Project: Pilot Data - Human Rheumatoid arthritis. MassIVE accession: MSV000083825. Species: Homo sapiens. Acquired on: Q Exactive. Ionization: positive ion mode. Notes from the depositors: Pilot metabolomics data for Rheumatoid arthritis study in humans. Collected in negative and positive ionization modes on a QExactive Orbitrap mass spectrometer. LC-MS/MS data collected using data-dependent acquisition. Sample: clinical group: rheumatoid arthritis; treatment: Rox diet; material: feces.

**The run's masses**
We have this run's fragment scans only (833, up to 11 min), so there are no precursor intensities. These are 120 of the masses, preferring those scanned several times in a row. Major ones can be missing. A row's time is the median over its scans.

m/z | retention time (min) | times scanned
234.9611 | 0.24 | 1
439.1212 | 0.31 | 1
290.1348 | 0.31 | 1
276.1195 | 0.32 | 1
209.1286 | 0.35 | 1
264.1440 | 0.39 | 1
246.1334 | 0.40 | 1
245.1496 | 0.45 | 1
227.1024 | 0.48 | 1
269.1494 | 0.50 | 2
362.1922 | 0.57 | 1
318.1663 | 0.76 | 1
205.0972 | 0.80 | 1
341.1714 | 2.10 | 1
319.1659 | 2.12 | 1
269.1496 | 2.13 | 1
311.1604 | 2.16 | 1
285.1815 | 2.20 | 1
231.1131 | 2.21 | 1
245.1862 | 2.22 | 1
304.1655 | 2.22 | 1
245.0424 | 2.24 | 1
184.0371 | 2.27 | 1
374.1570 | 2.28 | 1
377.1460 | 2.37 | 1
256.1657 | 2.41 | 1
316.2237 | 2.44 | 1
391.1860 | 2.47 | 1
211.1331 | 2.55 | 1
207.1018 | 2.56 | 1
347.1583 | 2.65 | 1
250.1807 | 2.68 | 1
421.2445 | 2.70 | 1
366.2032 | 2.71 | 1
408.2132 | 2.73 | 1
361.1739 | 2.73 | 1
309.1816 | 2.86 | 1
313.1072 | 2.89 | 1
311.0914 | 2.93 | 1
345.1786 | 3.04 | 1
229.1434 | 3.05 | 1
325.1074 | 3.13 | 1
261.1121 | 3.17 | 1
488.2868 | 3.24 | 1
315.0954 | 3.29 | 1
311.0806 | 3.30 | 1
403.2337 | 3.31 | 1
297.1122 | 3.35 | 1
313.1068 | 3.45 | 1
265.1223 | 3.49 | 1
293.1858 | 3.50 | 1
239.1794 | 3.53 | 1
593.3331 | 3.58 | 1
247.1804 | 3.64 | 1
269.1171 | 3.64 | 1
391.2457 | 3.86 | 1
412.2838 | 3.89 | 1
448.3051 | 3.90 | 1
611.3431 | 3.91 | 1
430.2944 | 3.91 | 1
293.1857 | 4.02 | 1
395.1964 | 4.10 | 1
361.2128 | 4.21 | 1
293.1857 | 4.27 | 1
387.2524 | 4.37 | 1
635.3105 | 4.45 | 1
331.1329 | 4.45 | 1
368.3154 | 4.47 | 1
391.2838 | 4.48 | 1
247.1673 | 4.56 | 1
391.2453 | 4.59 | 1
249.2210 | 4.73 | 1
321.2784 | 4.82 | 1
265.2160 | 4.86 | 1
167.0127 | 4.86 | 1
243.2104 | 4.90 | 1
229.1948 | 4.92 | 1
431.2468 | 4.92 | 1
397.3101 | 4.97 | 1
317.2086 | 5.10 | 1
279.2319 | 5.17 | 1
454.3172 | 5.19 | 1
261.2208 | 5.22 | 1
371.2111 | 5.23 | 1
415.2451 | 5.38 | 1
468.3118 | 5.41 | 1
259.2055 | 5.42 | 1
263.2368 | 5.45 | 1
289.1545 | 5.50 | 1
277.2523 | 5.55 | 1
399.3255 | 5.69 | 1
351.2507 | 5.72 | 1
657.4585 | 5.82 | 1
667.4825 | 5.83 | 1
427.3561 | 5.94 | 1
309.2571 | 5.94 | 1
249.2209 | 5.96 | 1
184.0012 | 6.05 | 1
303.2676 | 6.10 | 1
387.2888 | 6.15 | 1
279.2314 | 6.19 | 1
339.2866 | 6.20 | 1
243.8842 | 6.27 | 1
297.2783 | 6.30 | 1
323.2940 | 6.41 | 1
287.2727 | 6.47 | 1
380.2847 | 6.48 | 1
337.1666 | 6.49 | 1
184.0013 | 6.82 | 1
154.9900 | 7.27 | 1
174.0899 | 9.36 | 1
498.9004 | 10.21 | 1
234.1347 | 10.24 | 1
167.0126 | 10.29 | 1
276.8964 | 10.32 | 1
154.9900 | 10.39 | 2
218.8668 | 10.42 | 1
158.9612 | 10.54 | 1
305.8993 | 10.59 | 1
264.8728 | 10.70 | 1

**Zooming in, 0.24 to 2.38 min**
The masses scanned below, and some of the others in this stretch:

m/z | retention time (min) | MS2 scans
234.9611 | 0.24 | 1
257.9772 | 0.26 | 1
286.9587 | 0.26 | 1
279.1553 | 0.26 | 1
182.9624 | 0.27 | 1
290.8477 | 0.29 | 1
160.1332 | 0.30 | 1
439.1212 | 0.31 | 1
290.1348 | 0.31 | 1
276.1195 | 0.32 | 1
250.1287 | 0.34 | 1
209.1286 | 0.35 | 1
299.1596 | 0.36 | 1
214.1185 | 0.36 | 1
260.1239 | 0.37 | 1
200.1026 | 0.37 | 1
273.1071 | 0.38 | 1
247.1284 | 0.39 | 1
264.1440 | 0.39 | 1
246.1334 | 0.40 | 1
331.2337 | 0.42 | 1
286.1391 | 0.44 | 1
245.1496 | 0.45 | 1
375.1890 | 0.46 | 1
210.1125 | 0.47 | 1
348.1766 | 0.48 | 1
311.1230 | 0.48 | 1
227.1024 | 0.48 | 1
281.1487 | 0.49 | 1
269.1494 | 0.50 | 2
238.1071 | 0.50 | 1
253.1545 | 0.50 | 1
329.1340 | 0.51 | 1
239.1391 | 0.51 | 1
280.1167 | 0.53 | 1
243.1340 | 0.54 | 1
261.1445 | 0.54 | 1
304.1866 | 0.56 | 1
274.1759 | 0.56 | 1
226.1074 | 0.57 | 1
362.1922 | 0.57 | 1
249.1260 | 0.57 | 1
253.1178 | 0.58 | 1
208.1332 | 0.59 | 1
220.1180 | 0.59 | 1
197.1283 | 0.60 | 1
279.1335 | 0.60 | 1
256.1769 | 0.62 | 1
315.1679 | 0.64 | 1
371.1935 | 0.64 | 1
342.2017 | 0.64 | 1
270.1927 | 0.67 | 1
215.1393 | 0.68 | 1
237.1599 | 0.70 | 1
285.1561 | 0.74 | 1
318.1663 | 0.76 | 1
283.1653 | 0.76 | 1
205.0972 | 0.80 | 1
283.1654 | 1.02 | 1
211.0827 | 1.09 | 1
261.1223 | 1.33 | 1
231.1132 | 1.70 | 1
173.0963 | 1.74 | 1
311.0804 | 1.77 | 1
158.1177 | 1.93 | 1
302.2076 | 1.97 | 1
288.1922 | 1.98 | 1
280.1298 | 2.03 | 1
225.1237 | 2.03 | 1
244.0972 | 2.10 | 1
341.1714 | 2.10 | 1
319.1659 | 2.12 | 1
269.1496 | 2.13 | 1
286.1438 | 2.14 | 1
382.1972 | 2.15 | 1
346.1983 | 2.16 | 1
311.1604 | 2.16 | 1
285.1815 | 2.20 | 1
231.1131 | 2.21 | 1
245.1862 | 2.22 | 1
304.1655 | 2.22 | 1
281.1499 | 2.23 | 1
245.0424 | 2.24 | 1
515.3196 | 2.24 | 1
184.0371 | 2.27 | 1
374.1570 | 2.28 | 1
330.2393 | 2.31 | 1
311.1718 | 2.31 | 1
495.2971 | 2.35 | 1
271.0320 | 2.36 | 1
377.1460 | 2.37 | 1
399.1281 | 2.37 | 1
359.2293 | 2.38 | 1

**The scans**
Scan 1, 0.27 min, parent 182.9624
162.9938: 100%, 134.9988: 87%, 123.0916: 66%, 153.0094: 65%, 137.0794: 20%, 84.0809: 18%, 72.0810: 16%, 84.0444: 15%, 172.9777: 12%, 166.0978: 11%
Not annotated.

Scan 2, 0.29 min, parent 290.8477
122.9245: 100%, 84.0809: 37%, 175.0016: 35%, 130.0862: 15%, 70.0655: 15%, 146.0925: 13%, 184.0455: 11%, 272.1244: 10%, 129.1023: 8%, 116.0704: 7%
Fragments with one fitting formula: 84.0809 C5H10N+, 70.0655 C4H8N+. Often a marker: 84.0809 (lysine or pipecolate immonium); isomers are possible.

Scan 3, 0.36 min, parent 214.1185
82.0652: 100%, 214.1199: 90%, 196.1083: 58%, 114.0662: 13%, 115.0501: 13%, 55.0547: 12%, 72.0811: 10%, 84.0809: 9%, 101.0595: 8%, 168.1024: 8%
Ion formula C9H16N3O3+; adduct and structure open. (p = 0.97)

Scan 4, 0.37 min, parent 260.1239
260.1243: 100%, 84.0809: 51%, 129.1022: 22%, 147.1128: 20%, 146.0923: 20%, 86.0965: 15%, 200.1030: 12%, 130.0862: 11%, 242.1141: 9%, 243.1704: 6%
Ion C10H18N3O5+, likely [M+H]+ of C10H17N3O5; structure open. (p = 0.95)

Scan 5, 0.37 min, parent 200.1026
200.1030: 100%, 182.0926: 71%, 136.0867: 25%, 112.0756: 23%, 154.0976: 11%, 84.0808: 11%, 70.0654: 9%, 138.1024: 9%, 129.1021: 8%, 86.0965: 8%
Best ion formula, uncertain: C8H14N3O3+. (p = 0.89)

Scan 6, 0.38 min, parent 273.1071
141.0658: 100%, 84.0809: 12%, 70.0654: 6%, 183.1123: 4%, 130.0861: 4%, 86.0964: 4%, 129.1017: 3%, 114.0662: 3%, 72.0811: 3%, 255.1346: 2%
Losses from the precursor: C5H8O4 to 141.0658. Fragments with one fitting formula: 141.0658 C6H9N2O2+, 84.0809 C5H10N+, 70.0654 C4H8N+. Ranked ion formulas (unconfirmed): C11H17N2O6+ 0.73. Top candidate: [M+H]+ of C11H16N2O6.

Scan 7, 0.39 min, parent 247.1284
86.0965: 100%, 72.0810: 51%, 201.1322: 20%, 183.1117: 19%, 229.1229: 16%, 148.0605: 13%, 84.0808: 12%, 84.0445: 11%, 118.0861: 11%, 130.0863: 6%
Ion C10H19N2O5+, likely [M+H]+ of C10H18N2O5; structure open. (p = 0.95).
Possible structures for C10H18N2O5 [M+H]+ (probability):
  H-glu-val-oh, CC(C)C(NC(=O)C(N)CCC(=O)O)C(=O)O 0.49
  gamma-glutamylvaline, CC(C)C(NC(=O)CCC(N)C(=O)O)C(=O)O 0.09
  none of these 0.42

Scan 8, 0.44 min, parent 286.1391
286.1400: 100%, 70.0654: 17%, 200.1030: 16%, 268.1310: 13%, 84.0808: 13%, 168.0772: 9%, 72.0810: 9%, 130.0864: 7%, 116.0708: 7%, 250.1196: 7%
Best ion formula, uncertain: C12H20N3O5+. (p = 0.59)

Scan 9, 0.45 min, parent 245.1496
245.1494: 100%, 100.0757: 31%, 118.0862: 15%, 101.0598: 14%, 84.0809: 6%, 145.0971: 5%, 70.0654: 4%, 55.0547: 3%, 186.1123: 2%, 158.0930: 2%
Ion formula C11H21N2O4+; adduct and structure open. (p = 0.98)

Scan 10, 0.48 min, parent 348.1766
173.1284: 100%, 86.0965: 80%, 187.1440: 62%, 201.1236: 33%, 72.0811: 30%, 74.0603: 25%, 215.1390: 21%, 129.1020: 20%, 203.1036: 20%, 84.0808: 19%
Ion C14H26N3O7+, likely [M+H]+ of C14H25N3O7; structure open. (p = 0.98). Likely class: Polypeptides.
Possible structures for C14H25N3O7 [M+H]+ (probability):
  Leu-Ser-Glu, CC(C)CC(N)C(=O)NC(CO)C(=O)NC(CCC(=O)O)C(=O)O 0.14
  none of these 0.86

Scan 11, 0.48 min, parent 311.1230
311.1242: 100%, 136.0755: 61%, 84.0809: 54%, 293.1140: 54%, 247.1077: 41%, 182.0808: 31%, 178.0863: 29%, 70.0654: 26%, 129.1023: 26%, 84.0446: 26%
Ion formula C14H19N2O6+; adduct and structure open. (p = 0.99)

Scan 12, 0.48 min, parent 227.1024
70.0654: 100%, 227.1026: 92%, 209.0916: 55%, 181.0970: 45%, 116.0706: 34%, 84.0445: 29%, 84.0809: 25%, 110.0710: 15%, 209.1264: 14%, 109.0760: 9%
Ion formula C10H15N2O4+; adduct and structure open. (p = 1.00)

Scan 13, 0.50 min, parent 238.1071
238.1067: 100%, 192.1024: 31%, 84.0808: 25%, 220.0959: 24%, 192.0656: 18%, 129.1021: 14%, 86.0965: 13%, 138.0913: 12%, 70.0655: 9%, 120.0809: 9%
Ion C12H16NO4+, likely [M+H]+ of C12H15NO4; structure open. (p = 0.71)

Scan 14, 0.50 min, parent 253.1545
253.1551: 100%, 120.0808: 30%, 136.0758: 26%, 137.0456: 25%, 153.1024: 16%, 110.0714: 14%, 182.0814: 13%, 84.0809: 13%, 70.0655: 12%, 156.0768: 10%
Best ion formula, uncertain: C13H21N2O3+. (p = 0.70).
Possible structures for C13H20N2O3 [M+H]+ (probability):
  NCCCCNC(Cc1ccc(O)cc1)C(=O)O 0.12
  none of these 0.88

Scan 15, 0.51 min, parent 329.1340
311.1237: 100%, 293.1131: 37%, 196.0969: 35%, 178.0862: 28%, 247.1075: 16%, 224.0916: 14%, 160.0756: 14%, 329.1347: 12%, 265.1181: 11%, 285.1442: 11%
Ion C14H21N2O7+, likely [M+H]+ of C14H20N2O7; structure open. (p = 0.96)

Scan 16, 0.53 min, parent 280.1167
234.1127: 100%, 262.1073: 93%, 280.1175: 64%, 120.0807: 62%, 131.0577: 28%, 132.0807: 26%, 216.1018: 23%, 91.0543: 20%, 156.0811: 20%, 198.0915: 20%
Ion formula C14H18NO5+; adduct and structure open. (p = 0.99). Likely class: Carboxylic acids and derivatives.
Possible structures for C14H19NO6 [M+H-H2O]+ (probability):
  O=C(O)C(Cc1ccccc1)NCC(=O)C(O)C(O)CO 0.27
  O=C(O)C(Cc1ccccc1)NCC1(O)OCC(O)C1O 0.11
  none of these 0.62

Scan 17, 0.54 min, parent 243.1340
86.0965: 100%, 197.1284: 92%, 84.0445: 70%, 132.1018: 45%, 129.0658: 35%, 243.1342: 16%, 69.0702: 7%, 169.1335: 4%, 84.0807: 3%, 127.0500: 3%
Ion formula C11H19N2O4+; adduct and structure open. (p = 1.00)

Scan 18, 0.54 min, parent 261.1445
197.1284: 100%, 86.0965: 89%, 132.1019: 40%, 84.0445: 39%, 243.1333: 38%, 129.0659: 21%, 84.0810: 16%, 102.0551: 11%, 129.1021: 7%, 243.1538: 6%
Ion C11H21N2O5+, likely [M+H]+ of C11H20N2O5; structure open. (p = 0.97).
Possible structures for C11H20N2O5 [M+H]+ (probability):
  glutamylisoleucine, CCC(C)C(NC(=O)C(N)CCC(=O)O)C(=O)O 0.43
  Glu-Leu, CC(C)CC(NC(=O)C(N)CCC(=O)O)C(=O)O 0.03
  gamma-Glu-Ile, CCC(C)C(NC(=O)CCC(N)C(=O)O)C(=O)O 0.03
  none of these 0.51

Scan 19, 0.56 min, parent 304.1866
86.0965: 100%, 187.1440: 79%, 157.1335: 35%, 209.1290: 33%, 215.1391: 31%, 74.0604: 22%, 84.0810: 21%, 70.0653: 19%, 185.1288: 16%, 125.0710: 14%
Ion C13H26N3O5+, likely [M+H]+ of C13H25N3O5; structure open. (p = 0.96). Likely class: Polypeptides.
Possible structures for C13H25N3O5 [M+H]+ (probability):
  Ile-Ala-Thr, CCC(C)C(N)C(=O)NC(C)C(=O)NC(C(=O)O)C(C)O 0.23
  Leu-Ala-Thr, CC(C)CC(N)C(=O)NC(C)C(=O)NC(C(=O)O)C(C)O 0.06
  none of these 0.71

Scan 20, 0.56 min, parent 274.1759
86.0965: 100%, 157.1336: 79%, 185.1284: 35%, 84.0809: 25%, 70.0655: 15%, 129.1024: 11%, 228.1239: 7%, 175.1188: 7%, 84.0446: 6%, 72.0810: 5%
Ion C12H24N3O4+, likely [M+H]+ of C12H23N3O4; structure open. (p = 0.98).
Possible structures for C12H23N3O4 [M+H]+ (probability):
  Ile-Ala-Ala, CCC(C)C(N)C(=O)NC(C)C(=O)NC(C)C(=O)O 0.15
  Leu-Ala-Ala, CC(C)CC(N)C(=O)NC(C)C(=O)NC(C)C(=O)O 0.11
  none of these 0.74

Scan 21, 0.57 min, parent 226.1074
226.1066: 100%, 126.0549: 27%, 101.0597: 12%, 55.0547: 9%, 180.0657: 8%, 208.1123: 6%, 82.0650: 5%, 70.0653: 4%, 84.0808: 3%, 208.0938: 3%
Ion C11H16NO4+, likely [M+H]+ of C11H15NO4; structure open. (p = 0.90).
Possible structures for C11H15NO4 [M+H]+ (probability):
  5-(3-hydroxy-2-methyl-4-oxo-1-pyridinyl)pentanoic acid, Cc1c(O)c(=O)ccn1CCCCC(=O)O 0.04
  Cc1cc(O)cc(=O)n1CCCCC(=O)O (in silico) 0.04
  4-(3,4-dimethyl-2,5-dioxopyrrol-1-yl)pentanoic acid, CC1=C(C)C(=O)N(C(C)CCC(=O)O)C1=O 0.03
  none of these 0.89

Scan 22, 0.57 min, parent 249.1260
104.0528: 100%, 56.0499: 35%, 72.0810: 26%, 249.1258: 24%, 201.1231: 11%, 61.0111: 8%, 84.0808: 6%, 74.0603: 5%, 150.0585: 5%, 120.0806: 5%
Putatively met-val (C10H20N2O3S, [M+H]+): CSCCC(N)C(=O)NC(C(=O)O)C(C)C

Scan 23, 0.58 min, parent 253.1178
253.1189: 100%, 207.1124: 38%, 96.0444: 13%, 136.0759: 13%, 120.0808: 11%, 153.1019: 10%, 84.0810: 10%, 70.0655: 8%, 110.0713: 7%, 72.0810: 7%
Ion formula C12H17N2O4+; adduct and structure open. (p = 1.00). Likely class: Carboxylic acids and derivatives.
Possible structures for C12H16N2O4 [M+H]+ (probability):
  3-methyl-2-[(2-pyridin-3-yloxyacetyl)amino]butanoic acid, CC(C)C(NC(=O)COc1cccnc1)C(=O)O 0.16
  none of these 0.84

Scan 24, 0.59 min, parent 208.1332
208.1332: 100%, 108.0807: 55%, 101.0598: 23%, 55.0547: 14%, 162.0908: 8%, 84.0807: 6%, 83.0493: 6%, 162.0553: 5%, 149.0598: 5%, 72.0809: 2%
Ion formula C12H18NO2+; adduct and structure open. (p = 1.00)

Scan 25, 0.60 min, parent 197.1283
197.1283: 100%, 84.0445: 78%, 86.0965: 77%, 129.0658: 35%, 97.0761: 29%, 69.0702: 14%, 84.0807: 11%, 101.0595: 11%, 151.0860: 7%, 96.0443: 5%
Ion formula C10H17N2O2+; adduct and structure open. (p = 1.00)

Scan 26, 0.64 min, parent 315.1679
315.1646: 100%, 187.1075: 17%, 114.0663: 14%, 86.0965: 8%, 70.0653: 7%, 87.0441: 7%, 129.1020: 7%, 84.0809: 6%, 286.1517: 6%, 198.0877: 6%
Fragments with one fitting formula: 114.0663 C4H8N3O+, 87.0441 C4H7O2+, 86.0965 C5H12N+, 84.0809 C5H10N+, 70.0653 C4H8N+. Often a marker: 86.0965 (leucine or isoleucine immonium), 84.0809 (lysine or pipecolate immonium), 70.0653 (proline immonium); isomers are possible.

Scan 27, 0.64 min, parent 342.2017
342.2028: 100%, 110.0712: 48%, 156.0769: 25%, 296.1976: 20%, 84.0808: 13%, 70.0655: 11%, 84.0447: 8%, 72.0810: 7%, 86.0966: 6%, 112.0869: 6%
Ion formula C16H28N3O5+; adduct and structure open. Another ion of the same compound would help confirm this. (p = 0.96)

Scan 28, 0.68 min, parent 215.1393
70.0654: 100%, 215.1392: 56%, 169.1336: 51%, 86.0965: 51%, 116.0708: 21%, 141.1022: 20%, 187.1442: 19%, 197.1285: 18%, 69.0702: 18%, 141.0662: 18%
Ion C10H19N2O3+, likely [M+H]+ of C10H18N2O3; structure open. (p = 0.82)

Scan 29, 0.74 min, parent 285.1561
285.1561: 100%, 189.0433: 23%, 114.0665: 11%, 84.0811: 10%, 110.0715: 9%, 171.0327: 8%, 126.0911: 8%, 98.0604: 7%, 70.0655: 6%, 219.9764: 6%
Fragments with one fitting formula: 110.0715 C5H8N3+, 98.0604 C5H8NO+, 84.0811 C5H10N+, 70.0655 C4H8N+. Often a marker: 110.0715 (histidine immonium), 84.0811 (lysine or pipecolate immonium), 70.0655 (proline immonium); isomers are possible.

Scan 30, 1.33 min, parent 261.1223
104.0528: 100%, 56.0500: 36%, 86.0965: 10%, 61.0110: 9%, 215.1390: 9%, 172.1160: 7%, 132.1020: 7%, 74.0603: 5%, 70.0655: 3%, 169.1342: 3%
Fragments with one fitting formula: 132.1020 C6H14NO2+, 86.0965 C5H12N+, 74.0603 C3H8NO+, 56.0500 C3H6N+.

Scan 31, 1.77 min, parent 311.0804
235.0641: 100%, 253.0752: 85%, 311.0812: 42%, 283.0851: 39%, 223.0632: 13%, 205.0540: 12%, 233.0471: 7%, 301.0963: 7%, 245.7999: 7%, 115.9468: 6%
Losses from the precursor: CO to 283.0851. Ranked ion formulas (unconfirmed): C12H15N4O4S+ 0.78. Top candidate: [M+H]+ of C12H14N4O4S.

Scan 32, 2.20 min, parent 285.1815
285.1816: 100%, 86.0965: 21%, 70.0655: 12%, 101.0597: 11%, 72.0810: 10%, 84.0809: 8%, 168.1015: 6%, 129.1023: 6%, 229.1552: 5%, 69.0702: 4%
Best ion formula, uncertain: C14H25N2O4+. (p = 0.70)

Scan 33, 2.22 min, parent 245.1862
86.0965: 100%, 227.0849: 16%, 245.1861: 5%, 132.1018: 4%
Tentatively Leucylleucine, CC(C)CC(N)C(=O)NC(CC(C)C)C(=O)O or a related isomer (C12H24N2O3, [M+H]+). (p = 0.50)

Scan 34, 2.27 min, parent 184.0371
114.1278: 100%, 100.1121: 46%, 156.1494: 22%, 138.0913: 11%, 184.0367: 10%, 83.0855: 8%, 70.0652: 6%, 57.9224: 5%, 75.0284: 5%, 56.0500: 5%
Fragments with one fitting formula: 70.0652 C4H8N+.

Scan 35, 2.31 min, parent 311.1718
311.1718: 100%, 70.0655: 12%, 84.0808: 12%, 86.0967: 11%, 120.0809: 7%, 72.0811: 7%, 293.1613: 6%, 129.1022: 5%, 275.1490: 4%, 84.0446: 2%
Losses from the precursor: H2O to 293.1613. Fragments with one fitting formula: 120.0809 C8H10N+, 86.0967 C5H12N+, 84.0808 C5H10N+, 72.0811 C4H10N+, 70.0655 C4H8N+. Often a marker: 120.0809 (phenylalanine immonium), 86.0967 (leucine or isoleucine immonium), 84.0808 (lysine or pipecolate immonium); isomers are possible. Ranked ion formulas (unconfirmed): C14H23N4O4+ 0.75. Top candidate: [M+H]+ of C14H22N4O4.

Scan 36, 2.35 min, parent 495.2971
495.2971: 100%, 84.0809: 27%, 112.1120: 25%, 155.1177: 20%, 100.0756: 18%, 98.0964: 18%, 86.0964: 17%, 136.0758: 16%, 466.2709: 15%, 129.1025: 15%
Ion C28H39N4O4+, likely [M+H]+ of C28H38N4O4; structure open. (p = 0.89).
Possible structures for C28H38N4O4 [M+H]+ (probability):
  O=C1CC2NCCCNCCCCN(CCCN1)C(=O)CCc1ccc(O)c(c1)Oc1ccc2cc1 (in silico) 0.13
  O=C1CC(c2ccc(O)cc2)NCCCNCCCCN(C(=O)C=Cc2ccc(O)cc2)CCCN1 0.03
  none of these 0.84

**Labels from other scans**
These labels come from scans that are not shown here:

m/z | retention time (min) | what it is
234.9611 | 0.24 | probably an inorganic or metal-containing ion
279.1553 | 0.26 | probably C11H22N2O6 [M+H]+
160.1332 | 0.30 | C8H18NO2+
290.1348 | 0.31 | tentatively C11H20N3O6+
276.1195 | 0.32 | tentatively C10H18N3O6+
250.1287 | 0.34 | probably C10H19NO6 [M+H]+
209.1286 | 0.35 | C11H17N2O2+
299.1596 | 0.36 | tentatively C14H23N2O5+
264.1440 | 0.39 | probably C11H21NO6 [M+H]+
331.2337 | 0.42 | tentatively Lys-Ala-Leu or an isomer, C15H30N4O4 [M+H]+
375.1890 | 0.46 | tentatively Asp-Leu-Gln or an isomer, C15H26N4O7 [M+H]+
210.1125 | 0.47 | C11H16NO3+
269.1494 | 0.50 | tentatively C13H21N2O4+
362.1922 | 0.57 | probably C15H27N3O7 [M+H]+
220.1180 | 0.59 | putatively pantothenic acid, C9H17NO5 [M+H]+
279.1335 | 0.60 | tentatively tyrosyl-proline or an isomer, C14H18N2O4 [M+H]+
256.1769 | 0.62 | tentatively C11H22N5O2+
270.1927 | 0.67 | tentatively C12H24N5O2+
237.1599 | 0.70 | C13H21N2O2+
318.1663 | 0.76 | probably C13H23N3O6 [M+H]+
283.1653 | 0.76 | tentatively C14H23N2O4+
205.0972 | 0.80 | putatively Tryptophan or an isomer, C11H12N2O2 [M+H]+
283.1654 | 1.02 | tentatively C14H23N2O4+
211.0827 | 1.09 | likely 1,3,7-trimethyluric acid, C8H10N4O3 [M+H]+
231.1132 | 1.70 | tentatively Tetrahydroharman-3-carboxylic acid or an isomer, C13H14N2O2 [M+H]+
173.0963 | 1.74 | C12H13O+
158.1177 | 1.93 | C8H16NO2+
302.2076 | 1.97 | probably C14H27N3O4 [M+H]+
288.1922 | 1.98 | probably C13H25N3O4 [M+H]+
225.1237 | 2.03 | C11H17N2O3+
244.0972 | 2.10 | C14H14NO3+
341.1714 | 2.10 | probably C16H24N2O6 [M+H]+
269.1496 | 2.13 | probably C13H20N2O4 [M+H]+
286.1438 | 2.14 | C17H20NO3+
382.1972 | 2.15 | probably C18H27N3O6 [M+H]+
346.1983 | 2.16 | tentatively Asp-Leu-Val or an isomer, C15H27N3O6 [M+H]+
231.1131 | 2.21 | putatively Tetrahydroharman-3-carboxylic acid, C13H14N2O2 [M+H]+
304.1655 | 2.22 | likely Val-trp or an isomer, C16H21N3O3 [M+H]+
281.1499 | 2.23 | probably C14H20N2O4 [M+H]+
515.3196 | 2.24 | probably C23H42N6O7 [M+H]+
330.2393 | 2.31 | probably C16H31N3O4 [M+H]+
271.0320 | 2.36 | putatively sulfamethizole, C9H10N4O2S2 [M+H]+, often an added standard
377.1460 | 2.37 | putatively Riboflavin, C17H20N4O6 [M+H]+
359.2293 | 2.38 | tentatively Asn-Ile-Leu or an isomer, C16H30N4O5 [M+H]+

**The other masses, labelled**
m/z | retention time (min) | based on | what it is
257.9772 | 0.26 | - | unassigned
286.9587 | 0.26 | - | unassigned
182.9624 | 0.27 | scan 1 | unassigned
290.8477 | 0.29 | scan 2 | unassigned
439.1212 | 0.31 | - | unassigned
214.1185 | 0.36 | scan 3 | C9H16N3O3+
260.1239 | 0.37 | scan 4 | probably C10H17N3O5 [M+H]+
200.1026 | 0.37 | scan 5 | tentatively C8H14N3O3+
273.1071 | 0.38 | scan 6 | unassigned
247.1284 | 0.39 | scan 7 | probably C10H18N2O5 [M+H]+
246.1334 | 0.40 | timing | probably [M+H-H2O]+ of the molecule that gives 264.1440 (C11H21NO6)
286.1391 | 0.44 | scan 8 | tentatively C12H20N3O5+
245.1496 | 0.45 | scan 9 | C11H21N2O4+
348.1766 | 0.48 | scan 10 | probably C14H25N3O7 [M+H]+
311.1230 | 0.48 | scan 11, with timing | probably [M+H-H2O]+ of the molecule that gives 329.1340 (C14H20N2O7)
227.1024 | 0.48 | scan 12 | C10H15N2O4+
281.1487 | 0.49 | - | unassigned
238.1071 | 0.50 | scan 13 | probably C12H15NO4 [M+H]+
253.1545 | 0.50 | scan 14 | tentatively C13H21N2O3+
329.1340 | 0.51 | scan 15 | probably C14H20N2O7 [M+H]+
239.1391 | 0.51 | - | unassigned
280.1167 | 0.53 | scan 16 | C14H18NO5+
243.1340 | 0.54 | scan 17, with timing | probably [M+H-H2O]+ of the molecule that gives 261.1445 (C11H20N2O5)
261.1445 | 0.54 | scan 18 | probably C11H20N2O5 [M+H]+
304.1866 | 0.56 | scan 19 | probably C13H25N3O5 [M+H]+
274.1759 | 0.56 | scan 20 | probably C12H23N3O4 [M+H]+
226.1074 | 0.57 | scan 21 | probably C11H15NO4 [M+H]+
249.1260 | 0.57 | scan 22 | putatively met-val, C10H20N2O3S [M+H]+
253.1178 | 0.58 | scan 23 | C12H17N2O4+
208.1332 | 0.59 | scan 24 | C12H18NO2+
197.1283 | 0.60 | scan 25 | C10H17N2O2+
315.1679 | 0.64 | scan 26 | unassigned
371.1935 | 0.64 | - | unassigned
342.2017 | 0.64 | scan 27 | probably C16H28N3O5+
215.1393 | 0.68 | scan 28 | probably C10H18N2O3 [M+H]+
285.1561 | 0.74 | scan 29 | unassigned
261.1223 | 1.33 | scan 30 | unassigned
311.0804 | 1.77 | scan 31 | unassigned
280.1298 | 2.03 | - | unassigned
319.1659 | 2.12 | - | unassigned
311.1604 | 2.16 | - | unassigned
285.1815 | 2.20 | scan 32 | tentatively C14H25N2O4+
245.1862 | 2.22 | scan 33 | tentatively Leucylleucine or an isomer, C12H24N2O3 [M+H]+
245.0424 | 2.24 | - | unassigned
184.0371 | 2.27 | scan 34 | unassigned
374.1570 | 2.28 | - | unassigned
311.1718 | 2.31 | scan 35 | unassigned
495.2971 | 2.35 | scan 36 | probably C28H38N4O4 [M+H]+
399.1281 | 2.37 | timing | probably [M+Na]+ of the molecule that gives 377.1460 (putatively Riboflavin)

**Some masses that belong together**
- At 0.39 min, 2 masses probably come from one molecule, C11H21NO6: 264.1440 [M+H]+ and 246.1334 [M+H-H2O]+.
- At 0.51 min, 2 masses probably come from one molecule, C14H20N2O7: 329.1340 [M+H]+ and 311.1230 [M+H-H2O]+.
- At 0.54 min, 2 masses probably come from one molecule, C11H20N2O5: 261.1445 [M+H]+ and 243.1340 [M+H-H2O]+.
- At 2.37 min, 2 masses probably come from one molecule, putatively Riboflavin (C17H20N4O6): 377.1460 [M+H]+ and 399.1281 [M+Na]+.